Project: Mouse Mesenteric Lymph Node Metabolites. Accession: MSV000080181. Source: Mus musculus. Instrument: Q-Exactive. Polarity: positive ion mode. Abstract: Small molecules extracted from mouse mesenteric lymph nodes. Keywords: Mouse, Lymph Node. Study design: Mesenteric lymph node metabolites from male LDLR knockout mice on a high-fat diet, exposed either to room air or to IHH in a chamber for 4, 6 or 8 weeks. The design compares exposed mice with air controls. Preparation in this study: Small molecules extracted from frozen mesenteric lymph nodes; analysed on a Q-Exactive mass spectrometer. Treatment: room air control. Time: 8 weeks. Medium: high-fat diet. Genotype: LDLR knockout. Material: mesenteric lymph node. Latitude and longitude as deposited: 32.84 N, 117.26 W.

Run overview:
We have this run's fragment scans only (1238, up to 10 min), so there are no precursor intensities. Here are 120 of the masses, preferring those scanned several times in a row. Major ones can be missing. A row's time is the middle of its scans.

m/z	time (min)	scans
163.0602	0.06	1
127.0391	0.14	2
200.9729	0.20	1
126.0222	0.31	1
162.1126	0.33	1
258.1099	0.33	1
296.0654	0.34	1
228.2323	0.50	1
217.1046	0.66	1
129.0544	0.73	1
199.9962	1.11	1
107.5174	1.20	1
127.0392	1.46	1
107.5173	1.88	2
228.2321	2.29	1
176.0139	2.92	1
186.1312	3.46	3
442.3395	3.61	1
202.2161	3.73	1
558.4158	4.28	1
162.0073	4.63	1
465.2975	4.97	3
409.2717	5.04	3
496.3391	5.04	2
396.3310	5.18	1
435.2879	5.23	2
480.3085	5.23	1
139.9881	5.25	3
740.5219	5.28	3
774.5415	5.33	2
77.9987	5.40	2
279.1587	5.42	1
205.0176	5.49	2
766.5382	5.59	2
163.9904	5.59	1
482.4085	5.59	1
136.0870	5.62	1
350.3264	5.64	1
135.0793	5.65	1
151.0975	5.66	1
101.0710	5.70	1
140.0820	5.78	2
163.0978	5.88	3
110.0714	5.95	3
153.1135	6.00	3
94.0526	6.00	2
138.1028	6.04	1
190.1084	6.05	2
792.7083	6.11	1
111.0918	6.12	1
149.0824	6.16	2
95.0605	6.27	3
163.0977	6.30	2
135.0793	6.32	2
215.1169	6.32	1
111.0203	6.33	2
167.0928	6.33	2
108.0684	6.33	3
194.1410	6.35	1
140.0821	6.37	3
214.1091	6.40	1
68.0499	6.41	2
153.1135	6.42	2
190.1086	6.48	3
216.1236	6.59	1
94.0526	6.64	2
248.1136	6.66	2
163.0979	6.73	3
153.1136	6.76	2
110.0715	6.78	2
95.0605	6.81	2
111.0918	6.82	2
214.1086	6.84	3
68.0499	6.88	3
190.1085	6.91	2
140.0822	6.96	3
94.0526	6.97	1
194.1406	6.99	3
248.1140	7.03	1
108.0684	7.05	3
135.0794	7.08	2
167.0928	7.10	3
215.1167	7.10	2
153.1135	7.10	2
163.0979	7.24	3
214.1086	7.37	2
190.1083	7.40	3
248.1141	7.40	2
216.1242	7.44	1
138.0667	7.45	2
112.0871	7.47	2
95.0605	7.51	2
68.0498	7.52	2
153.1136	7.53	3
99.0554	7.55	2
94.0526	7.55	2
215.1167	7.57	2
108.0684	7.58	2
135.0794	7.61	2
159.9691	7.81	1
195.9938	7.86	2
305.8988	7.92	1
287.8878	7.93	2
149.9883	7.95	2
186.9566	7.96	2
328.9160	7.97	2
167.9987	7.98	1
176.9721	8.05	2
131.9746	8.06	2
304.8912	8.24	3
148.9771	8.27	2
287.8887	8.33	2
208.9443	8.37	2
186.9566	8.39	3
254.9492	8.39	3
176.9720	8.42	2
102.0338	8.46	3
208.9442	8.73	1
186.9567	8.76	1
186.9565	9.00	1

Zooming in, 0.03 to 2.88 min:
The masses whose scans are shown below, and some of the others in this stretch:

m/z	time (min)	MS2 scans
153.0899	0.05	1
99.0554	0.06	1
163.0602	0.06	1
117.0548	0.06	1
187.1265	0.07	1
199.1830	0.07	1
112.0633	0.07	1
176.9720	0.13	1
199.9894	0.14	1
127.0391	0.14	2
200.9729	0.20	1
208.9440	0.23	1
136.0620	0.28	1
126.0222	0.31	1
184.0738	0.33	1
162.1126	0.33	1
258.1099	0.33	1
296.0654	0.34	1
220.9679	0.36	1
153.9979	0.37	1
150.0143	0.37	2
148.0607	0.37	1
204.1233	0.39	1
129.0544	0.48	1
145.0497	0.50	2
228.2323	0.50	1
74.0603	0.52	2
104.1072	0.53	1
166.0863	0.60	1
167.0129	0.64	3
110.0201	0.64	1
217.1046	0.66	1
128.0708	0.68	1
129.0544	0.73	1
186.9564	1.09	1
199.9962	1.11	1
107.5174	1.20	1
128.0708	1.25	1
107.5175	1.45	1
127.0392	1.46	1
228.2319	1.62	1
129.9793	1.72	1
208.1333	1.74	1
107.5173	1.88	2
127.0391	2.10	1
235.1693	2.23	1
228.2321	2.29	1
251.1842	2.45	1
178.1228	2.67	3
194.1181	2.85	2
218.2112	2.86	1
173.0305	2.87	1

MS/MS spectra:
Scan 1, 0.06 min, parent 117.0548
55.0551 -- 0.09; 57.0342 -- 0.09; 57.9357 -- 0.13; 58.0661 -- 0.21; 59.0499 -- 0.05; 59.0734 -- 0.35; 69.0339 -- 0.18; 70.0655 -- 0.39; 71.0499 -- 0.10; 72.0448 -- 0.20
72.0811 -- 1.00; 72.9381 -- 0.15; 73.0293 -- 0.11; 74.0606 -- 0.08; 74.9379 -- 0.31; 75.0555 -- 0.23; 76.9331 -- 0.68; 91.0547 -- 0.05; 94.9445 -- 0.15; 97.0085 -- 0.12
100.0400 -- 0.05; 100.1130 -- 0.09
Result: Neutral losses: CH2O2 to 71.0499. Fragments with one fitting formula: 75.0555 C2H7N2O+, 73.0293 C3H5O2+, 72.0448 C3H6NO+, 71.0499 C4H7O+, 59.0499 C3H7O+, 57.0342 C3H5O+, 55.0551 C4H7+.

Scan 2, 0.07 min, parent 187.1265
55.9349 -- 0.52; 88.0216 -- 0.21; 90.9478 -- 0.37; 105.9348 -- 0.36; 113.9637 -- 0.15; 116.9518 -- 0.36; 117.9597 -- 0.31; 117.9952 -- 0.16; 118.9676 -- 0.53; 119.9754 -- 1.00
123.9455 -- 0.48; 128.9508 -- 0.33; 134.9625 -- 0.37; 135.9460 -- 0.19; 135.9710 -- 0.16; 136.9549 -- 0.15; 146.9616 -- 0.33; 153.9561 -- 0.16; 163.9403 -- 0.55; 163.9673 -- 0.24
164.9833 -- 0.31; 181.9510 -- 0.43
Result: Reads as inorganic or metal-containing ion. (p = 0.80)

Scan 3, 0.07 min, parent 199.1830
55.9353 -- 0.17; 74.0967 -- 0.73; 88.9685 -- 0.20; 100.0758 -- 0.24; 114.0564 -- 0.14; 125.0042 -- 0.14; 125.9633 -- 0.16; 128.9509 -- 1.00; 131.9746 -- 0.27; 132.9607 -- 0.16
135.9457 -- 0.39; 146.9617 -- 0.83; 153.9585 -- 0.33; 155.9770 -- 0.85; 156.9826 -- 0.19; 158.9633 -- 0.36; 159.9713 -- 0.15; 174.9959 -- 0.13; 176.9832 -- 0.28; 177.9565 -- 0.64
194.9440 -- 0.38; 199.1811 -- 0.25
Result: No annotation.

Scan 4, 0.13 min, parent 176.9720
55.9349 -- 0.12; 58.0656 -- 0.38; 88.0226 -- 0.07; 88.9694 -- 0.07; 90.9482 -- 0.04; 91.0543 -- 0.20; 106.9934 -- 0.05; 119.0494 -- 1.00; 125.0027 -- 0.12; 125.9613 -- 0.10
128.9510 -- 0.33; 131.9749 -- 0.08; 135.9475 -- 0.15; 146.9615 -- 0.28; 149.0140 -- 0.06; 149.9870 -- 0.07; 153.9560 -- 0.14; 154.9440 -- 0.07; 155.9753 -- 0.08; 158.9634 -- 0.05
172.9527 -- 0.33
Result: Reads as inorganic or metal-containing ion. This scan alone may not settle the call. (p = 0.78)

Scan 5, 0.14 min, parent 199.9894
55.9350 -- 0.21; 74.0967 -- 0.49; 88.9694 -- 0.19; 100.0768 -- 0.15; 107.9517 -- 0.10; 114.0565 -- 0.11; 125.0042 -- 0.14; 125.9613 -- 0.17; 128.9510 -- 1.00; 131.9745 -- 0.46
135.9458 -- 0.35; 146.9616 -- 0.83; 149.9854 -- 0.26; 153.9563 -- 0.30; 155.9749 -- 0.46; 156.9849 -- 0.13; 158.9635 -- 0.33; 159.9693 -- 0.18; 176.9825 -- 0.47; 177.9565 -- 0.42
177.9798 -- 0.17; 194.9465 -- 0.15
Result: Reads as inorganic or metal-containing ion. (p = 0.80)

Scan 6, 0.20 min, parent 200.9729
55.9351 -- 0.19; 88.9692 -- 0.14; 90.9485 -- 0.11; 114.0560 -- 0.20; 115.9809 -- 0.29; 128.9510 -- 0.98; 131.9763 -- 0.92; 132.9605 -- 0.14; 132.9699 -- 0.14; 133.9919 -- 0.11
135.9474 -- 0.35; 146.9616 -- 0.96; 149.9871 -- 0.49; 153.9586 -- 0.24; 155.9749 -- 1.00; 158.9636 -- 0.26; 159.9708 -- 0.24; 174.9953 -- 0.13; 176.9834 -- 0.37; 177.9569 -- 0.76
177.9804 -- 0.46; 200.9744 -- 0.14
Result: Not annotated.

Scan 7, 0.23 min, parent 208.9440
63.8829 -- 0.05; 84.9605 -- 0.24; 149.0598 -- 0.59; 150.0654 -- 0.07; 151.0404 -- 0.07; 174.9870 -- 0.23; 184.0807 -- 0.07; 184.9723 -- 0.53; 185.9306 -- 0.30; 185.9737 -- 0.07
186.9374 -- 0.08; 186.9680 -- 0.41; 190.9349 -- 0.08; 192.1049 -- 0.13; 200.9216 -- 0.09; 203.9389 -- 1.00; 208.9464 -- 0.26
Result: Reads as inorganic or metal-containing ion. (p = 0.80)

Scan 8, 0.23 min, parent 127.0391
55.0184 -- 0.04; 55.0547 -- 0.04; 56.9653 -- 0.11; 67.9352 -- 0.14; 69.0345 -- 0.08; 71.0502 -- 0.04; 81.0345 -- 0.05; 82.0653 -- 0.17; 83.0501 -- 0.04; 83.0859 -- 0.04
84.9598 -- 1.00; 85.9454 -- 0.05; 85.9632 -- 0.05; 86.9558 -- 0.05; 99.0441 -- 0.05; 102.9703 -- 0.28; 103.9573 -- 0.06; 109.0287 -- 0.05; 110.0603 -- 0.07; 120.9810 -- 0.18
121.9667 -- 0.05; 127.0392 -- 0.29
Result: Best ion formula, uncertain: C6H7O3+. Some main peaks are unassigned, so the spectrum may be mixed.

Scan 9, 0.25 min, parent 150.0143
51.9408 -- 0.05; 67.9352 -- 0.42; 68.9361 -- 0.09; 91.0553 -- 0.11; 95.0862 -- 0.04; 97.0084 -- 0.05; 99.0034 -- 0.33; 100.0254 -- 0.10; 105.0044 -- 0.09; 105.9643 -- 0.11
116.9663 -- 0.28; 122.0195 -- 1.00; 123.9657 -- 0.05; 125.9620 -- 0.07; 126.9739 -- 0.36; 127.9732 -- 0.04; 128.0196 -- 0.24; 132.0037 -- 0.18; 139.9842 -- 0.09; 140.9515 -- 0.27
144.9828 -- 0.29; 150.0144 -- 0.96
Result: Neutral losses: H2O to 132.0037, CO to 122.0195.

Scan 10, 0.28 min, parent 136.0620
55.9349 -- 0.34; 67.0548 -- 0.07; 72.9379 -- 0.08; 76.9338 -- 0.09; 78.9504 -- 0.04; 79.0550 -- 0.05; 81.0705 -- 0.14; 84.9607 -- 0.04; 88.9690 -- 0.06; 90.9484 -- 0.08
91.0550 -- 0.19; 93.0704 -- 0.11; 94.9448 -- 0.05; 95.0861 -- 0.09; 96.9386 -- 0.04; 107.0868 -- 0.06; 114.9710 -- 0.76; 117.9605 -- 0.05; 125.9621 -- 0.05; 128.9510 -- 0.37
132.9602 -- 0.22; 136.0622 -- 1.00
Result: Best ion formula, uncertain: C5H6N5+. This spectrum alone may not be enough to confirm it. Some main peaks are unassigned, so the spectrum may be mixed.

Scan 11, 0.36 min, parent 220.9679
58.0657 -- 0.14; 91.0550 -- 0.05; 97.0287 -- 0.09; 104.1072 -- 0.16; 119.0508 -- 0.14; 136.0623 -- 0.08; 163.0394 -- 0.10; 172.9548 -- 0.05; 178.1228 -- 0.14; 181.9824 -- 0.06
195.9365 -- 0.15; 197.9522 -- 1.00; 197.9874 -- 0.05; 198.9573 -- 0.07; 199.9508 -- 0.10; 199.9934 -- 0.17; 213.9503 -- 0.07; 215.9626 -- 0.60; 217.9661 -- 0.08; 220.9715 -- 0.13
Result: Unassigned.

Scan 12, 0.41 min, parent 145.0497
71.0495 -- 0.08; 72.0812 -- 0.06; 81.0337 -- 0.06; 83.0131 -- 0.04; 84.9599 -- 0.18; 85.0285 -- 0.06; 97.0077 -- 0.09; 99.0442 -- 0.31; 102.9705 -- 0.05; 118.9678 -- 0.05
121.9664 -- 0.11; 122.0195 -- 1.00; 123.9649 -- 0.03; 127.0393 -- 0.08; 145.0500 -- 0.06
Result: Best ion formula, uncertain: C6H9O4+. Some main peaks are unassigned, so the spectrum may be mixed.

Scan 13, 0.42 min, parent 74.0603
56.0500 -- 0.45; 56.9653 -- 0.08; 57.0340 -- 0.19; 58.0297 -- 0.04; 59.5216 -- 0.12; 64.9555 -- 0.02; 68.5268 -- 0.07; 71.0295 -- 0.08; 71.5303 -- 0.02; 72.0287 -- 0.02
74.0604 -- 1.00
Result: Ion C3H8NO+, likely [M+H]+ of C3H7NO; structure open. (p = 0.99).
Assigned peaks:
- 74.0604 = precursor
- 58.0297 = C2H4NO+ loss of CH4
- 57.0340 = C3H5O+ loss of NH3
- 56.0500 = C3H6N+ loss of H2O
Ranked candidates for C3H7NO [M+H]+:
- 26% Aminoacetone, CC(=O)CN
- 4% Propanamide, CCC(N)=O
- 3% 3-Aminopropanal, NCCC=O
- 67% none of these

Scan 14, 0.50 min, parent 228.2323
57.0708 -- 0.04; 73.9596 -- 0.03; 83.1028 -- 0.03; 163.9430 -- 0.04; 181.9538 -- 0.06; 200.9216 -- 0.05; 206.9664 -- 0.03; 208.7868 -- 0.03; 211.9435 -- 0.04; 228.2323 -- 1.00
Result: Reads as inorganic or metal-containing ion. This scan alone may not settle the call. (p = 0.78)

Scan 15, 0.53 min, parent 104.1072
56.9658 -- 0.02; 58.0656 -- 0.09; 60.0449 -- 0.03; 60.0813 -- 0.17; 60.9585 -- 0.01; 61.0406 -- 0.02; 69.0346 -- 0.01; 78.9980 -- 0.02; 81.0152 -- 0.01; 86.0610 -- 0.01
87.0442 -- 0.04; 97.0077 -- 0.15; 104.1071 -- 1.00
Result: [M]+ of C5H14NO; probably Choline, C[N+](C)(C)CCO or a near isomer. (p = 0.72). Class: Organonitrogen compounds.
Assigned peaks:
- 104.1071 = precursor
- 60.0813 = C3H10N+ loss of C2H4O
- 60.0449 = C2H6NO+ loss of C3H8
- 58.0656 = C3H8N+ loss of C2H6O
Ranked candidates for C5H14NO [M]+:
- 46% Choline, C[N+](C)(C)CCO
- 54% none of these

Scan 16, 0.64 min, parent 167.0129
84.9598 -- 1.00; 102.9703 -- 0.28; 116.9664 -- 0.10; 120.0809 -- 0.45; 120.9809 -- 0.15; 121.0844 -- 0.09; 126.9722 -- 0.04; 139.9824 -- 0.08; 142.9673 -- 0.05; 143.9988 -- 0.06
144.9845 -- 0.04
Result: Reads as inorganic or metal-containing ion. (p = 0.80)

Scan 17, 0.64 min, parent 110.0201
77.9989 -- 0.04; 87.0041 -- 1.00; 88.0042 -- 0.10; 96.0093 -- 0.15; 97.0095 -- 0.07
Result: Reads as inorganic or metal-containing ion. This scan alone may not settle the call. (p = 0.89)

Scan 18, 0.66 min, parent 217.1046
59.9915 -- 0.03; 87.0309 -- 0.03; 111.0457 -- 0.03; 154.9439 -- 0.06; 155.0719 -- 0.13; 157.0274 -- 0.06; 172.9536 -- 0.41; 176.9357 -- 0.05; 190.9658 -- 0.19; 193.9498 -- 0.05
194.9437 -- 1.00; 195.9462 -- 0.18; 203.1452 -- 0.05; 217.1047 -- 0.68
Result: Reads as inorganic or metal-containing ion. (p = 0.80)

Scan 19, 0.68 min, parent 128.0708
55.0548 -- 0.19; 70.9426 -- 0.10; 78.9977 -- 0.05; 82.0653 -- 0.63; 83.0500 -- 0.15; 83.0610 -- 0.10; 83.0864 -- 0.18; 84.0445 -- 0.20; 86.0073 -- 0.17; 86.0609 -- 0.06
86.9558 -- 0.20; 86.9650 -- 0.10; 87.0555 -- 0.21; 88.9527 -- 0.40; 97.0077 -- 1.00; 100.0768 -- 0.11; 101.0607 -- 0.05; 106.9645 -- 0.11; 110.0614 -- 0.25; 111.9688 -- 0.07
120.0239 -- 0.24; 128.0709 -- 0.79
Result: Best ion formula, uncertain: C6H10NO2+. This spectrum alone may not be enough to confirm it.

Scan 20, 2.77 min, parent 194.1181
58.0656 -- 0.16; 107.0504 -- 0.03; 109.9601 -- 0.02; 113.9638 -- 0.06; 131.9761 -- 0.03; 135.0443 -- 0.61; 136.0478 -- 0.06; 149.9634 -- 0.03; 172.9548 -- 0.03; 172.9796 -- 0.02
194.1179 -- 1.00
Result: Composition C11H16NO2+; not identified further. (p = 0.99).
Assigned peaks:
- 194.1179 = precursor
- 135.0443 = C8H7O2+ loss of C3H9N
- 107.0504 = C7H7O+ loss of C4H9NO
- 58.0656 = C3H8N+
Ranked candidates for C11H16NO2 [M]+:
- 15% (4-carboxyphenyl)methyl-trimethylazanium, C[N+](C)(C)Cc1ccc(C(=O)O)cc1
- 7% C[N+](C)(C)CC(=O)c1ccc(O)cc1 (in silico)
- 78% none of these

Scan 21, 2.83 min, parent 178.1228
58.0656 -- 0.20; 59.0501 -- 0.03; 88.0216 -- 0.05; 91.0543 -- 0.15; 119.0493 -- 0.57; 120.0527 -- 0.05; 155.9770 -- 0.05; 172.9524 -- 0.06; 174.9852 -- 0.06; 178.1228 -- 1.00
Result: Composition C11H16NO+; not identified further. (p = 1.00).
Assigned peaks:
- 178.1228 = precursor
- 119.0493 = C8H7O+ loss of C3H9N
- 91.0543 = C7H7+ loss of C4H9NO
- 59.0501 = C3H7O+
- 58.0656 = C3H8N+
Ranked candidates for C11H16NO [M]+:
- 34% (3-formylphenyl)methyl-trimethylazanium, C[N+](C)(C)Cc1cccc(C=O)c1
- 27% (2-formylphenyl)methyl-trimethylazanium, C[N+](C)(C)Cc1ccccc1C=O
- 16% trimethyl(phenacyl)azanium, C[N+](C)(C)CC(=O)c1ccccc1
- 4% (4-formylphenyl)methyl-trimethylazanium, C[N+](C)(C)Cc1ccc(C=O)cc1
- 19% none of these

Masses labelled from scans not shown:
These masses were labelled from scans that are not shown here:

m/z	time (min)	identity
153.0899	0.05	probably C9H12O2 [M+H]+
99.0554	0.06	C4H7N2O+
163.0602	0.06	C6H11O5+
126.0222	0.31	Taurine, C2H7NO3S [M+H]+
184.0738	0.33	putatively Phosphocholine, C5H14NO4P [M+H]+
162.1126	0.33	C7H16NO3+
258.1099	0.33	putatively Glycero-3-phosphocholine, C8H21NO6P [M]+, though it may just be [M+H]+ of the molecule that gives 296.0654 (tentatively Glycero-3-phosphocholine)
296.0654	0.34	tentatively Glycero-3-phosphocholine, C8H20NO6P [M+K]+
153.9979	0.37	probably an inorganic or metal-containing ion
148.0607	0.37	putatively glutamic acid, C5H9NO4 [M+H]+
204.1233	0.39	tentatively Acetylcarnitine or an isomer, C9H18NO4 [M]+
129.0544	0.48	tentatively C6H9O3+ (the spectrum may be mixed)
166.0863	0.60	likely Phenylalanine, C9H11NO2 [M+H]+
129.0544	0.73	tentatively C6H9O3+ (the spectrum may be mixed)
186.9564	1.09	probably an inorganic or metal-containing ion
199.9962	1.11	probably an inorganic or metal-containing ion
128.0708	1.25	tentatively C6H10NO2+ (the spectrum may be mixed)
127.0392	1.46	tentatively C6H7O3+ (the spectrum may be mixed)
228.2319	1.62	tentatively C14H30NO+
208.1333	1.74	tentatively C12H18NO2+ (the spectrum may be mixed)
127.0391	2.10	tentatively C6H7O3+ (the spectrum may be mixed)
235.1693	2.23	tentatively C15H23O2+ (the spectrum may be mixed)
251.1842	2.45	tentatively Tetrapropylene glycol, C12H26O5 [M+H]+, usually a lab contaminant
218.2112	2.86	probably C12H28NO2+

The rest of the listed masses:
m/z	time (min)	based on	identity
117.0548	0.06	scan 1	unassigned
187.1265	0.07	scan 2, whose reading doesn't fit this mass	unassigned
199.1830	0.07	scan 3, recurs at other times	unassigned (perhaps background, or a peak's tail)
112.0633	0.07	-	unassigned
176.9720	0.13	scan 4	probably an inorganic or metal-containing ion
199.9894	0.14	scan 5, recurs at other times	probably an inorganic or metal-containing ion (perhaps background, or a peak's tail)
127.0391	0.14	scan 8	tentatively C6H7O3+ (the spectrum may be mixed)
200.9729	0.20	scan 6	unassigned
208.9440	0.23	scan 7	probably an inorganic or metal-containing ion
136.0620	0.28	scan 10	tentatively C5H6N5+ (the spectrum may be mixed)
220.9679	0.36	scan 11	unassigned
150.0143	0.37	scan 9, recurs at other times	unassigned (perhaps background, or a peak's tail)
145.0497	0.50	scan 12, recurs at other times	tentatively C6H9O4+ (the spectrum may be mixed) (perhaps background, or a peak's tail)
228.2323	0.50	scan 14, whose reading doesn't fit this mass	unassigned
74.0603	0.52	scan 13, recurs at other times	probably C3H7NO [M+H]+ (perhaps background, or a peak's tail)
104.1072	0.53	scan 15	likely Choline or an isomer, C5H14NO [M]+
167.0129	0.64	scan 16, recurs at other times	probably an inorganic or metal-containing ion (perhaps background, or a peak's tail)
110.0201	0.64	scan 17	probably an inorganic or metal-containing ion
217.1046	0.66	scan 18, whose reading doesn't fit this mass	unassigned
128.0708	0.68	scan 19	tentatively C6H10NO2+
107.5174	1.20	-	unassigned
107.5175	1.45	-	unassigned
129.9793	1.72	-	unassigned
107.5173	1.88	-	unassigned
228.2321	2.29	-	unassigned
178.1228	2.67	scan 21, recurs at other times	C11H16NO+ (perhaps background, or a peak's tail)
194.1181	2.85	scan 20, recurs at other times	C11H16NO2+ (perhaps background, or a peak's tail)
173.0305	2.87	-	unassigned